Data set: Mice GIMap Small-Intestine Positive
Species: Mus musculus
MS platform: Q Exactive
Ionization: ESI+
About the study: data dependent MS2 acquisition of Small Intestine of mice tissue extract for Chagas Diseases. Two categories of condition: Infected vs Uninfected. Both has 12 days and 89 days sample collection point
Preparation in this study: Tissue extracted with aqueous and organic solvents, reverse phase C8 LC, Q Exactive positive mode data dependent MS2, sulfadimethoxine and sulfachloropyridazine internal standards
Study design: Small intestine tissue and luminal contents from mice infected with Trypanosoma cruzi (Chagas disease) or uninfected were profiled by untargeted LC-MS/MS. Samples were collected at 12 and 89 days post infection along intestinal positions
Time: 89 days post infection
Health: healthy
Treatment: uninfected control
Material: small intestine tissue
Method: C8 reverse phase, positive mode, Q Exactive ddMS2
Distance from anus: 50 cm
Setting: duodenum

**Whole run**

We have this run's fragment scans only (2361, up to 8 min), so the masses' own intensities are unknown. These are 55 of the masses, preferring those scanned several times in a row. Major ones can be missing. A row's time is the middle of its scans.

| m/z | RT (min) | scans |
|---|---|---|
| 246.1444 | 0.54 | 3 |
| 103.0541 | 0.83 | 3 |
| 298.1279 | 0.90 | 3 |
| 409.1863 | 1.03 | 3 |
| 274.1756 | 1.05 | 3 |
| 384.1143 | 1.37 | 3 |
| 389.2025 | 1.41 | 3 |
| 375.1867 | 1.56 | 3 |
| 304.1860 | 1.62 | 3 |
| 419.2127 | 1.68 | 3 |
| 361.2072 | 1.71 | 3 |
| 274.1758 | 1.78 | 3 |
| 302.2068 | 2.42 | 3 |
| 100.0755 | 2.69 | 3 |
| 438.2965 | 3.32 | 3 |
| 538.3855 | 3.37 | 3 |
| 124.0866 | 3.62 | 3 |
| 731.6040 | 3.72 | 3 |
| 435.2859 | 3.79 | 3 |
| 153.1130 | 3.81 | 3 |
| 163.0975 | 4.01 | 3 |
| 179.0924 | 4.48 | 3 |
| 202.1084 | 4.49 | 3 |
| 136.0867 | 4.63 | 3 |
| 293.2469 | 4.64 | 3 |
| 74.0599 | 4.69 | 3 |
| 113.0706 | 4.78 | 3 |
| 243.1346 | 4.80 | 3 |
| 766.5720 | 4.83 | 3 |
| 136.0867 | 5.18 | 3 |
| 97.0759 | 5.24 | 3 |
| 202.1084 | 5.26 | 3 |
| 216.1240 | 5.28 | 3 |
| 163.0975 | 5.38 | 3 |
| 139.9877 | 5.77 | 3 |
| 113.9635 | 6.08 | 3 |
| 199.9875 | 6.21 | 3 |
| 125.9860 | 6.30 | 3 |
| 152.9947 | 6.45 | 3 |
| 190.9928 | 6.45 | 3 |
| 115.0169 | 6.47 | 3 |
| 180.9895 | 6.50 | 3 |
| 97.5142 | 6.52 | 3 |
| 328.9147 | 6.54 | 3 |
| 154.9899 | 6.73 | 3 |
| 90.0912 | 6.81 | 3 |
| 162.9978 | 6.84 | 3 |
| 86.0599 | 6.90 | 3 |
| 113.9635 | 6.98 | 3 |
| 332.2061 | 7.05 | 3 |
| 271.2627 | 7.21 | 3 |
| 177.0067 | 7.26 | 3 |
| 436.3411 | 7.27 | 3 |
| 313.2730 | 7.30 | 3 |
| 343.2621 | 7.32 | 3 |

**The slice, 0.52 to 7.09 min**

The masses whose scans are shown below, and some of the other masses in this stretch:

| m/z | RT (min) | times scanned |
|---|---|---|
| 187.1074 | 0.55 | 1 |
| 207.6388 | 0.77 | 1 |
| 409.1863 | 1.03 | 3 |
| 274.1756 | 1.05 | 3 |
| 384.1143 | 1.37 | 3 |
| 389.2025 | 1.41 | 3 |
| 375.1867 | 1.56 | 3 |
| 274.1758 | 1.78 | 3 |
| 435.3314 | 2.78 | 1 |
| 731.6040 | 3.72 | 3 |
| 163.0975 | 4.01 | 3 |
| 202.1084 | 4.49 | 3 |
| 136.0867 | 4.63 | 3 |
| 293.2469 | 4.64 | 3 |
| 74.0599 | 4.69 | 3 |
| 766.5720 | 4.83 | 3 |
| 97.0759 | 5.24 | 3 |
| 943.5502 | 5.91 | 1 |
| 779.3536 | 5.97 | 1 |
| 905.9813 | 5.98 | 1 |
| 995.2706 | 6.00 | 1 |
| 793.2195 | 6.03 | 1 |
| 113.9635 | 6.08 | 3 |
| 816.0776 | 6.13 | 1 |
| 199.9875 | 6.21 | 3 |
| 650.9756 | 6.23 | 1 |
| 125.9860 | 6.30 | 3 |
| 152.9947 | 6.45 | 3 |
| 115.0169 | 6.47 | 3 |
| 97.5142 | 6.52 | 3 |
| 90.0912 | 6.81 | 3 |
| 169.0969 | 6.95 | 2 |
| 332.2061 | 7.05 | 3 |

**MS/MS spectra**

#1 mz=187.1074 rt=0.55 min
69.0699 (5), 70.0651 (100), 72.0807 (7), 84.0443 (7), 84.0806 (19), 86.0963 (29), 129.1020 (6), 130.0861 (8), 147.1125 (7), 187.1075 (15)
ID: Composition C8H15N2O3+; not identified further. Likely class: Carboxylic acids and derivatives.
Peak assignments:
  m/z 69.0699 C5H9+ loss of C3H6N2O3
  m/z 70.0651 C4H8N+ loss of C4H7NO3
  m/z 72.0807 C4H10N+ loss of C4H5NO3
  m/z 84.0443 C4H6NO+ loss of C4H9NO2
  m/z 84.0806 C5H10N+ loss of C3H5NO3
  m/z 86.0963 C5H12N+ loss of C3H3NO3
  m/z 129.1020 C6H13N2O+ loss of C2H2O2
  m/z 130.0861 C6H12NO2+ loss of C2H3NO
  m/z 187.1075 C8H15N2O3+ (precursor)

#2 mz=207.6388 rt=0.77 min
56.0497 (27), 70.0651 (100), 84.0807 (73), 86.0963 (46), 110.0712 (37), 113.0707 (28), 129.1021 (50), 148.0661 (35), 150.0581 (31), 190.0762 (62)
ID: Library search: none. Formula: undetermined.

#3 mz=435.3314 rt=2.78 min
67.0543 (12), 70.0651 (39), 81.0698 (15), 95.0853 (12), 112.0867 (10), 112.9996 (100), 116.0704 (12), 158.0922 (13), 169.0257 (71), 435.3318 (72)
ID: Likely formula C24H42N4O3 ([M+H]+, ion C24H43N4O3+).

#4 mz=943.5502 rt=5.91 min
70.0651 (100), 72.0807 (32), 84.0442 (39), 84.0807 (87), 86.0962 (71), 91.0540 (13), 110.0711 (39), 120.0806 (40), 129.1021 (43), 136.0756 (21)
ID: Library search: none. Formula: undetermined. Small ions: 136.0756 C8H10NO+, 129.1021 C6H13N2O+, 120.0806 C8H10N+, 110.0711 C5H8N3+, 91.0540 C7H7+, 86.0962 C5H12N+, 84.0807 C5H10N+, 84.0442 C4H6NO+, 72.0807 C4H10N+, 70.0651 C4H8N+.

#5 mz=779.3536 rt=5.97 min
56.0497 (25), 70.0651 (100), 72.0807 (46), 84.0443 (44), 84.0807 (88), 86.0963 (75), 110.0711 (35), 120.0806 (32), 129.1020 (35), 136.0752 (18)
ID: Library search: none. Formula: undetermined. Small ions: 136.0752 C8H10NO+, 129.1020 C6H13N2O+, 120.0806 C8H10N+, 110.0711 C5H8N3+, 86.0963 C5H12N+, 84.0807 C5H10N+, 84.0443 C4H6NO+, 72.0807 C4H10N+, 70.0651 C4H8N+, 56.0497 C3H6N+.

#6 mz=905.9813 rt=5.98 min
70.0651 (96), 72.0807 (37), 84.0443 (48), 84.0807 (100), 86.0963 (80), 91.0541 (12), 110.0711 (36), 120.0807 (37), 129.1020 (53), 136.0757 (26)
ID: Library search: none. Formula: undetermined. Small ions: 136.0757 C8H10NO+, 129.1020 C6H13N2O+, 120.0807 C8H10N+, 110.0711 C5H8N3+, 91.0541 C7H7+, 86.0963 C5H12N+, 84.0807 C5H10N+, 84.0443 C4H6NO+, 72.0807 C4H10N+, 70.0651 C4H8N+.

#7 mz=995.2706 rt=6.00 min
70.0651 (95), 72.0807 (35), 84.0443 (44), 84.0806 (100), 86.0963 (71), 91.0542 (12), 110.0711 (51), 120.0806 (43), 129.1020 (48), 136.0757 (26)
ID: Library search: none. Formula: undetermined. Small ions: 136.0757 C8H10NO+, 129.1020 C6H13N2O+, 120.0806 C8H10N+, 110.0711 C5H8N3+, 91.0542 C7H7+, 86.0963 C5H12N+, 84.0806 C5H10N+, 84.0443 C4H6NO+, 72.0807 C4H10N+, 70.0651 C4H8N+.

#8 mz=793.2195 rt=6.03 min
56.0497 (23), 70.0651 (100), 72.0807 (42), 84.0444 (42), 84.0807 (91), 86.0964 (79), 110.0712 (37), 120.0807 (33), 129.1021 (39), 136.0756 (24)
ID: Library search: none. Formula: undetermined. Small ions: 136.0756 C8H10NO+, 129.1021 C6H13N2O+, 120.0807 C8H10N+, 110.0712 C5H8N3+, 86.0964 C5H12N+, 84.0807 C5H10N+, 84.0444 C4H6NO+, 72.0807 C4H10N+, 70.0651 C4H8N+, 56.0497 C3H6N+.

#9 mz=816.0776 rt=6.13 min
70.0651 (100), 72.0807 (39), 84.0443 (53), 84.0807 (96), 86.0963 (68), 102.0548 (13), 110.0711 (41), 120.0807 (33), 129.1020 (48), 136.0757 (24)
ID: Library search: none. Formula: undetermined. Small ions: 136.0757 C8H10NO+, 129.1020 C6H13N2O+, 120.0807 C8H10N+, 110.0711 C5H8N3+, 102.0548 C4H8NO2+, 86.0963 C5H12N+, 84.0807 C5H10N+, 84.0443 C4H6NO+, 72.0807 C4H10N+, 70.0651 C4H8N+.

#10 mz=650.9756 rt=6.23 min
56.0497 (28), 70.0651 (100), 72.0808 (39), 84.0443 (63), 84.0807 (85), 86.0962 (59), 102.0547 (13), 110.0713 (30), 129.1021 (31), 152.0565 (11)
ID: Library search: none. Formula: undetermined. Small ions: 129.1021 C6H13N2O+, 110.0713 C5H8N3+, 102.0547 C4H8NO2+, 86.0962 C5H12N+, 84.0807 C5H10N+, 84.0443 C4H6NO+, 72.0808 C4H10N+, 70.0651 C4H8N+, 56.0497 C3H6N+.

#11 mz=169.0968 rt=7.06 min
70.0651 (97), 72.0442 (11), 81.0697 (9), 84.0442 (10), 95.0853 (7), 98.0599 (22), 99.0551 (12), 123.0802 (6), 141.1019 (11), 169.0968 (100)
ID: Tentatively Cyclo(-Ala-Pro), CC1N=C(O)C2CCCN2C1=O (C8H12N2O2, [M+H]+).
Structure candidates for C8H12N2O2 [M+H]+, most likely first:
  Cyclo(-Ala-Pro), CC1N=C(O)C2CCCN2C1=O, p=65%
  3-methyl-6-prop-2-enylpiperazine-2,5-dione, C=CCC1NC(=O)C(C)NC1=O, p=3%
  other, p=32%
Peak assignments:
  m/z 70.0651 C4H8N+ loss of C4H5NO2
  m/z 72.0442 C3H6NO+ loss of C5H7NO
  m/z 81.0697 C6H9+ loss of C2H4N2O2
  m/z 84.0442 C4H6NO+ loss of C4H7NO
  m/z 95.0853 C7H11+ loss of CH2N2O2
  m/z 98.0599 C5H8NO+ loss of C3H5NO
  m/z 99.0551 C4H7N2O+ loss of C4H6O
  m/z 141.1019 C7H13N2O+ loss of CO
  m/z 169.0968 C8H13N2O2+ (precursor)

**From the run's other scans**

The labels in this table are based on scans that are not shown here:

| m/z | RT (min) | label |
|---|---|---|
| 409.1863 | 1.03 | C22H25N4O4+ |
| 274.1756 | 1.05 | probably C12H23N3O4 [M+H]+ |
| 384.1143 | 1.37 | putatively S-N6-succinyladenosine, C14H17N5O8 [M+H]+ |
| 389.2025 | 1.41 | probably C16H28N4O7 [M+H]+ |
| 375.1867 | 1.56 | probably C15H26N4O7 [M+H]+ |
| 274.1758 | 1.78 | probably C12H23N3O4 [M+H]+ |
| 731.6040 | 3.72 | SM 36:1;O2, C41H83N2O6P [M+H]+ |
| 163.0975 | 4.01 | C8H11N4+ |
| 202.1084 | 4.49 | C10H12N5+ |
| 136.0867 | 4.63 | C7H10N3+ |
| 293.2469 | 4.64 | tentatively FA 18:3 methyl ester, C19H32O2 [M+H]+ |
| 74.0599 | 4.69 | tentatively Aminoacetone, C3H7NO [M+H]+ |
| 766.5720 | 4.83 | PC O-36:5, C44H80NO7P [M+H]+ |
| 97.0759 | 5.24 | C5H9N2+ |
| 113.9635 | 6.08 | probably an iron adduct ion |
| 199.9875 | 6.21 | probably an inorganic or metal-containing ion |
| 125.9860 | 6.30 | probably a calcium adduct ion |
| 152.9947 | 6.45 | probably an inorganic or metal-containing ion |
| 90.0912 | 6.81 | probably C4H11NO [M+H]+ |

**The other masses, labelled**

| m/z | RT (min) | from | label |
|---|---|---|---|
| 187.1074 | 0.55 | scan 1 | C8H15N2O3+ |
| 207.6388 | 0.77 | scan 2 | unlabelled |
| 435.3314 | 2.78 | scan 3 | probably C24H42N4O3 [M+H]+ |
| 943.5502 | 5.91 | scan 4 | unlabelled |
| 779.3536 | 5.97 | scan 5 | unlabelled |
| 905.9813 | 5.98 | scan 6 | unlabelled |
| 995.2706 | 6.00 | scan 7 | unlabelled |
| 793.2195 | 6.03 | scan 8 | unlabelled |
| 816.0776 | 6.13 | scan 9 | unlabelled |
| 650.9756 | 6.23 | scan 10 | unlabelled |
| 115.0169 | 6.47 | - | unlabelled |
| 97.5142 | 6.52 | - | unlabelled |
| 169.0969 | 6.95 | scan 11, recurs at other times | tentatively Cyclo(-Ala-Pro), C8H12N2O2 [M+H]+ (perhaps background, or a peak's tail) |
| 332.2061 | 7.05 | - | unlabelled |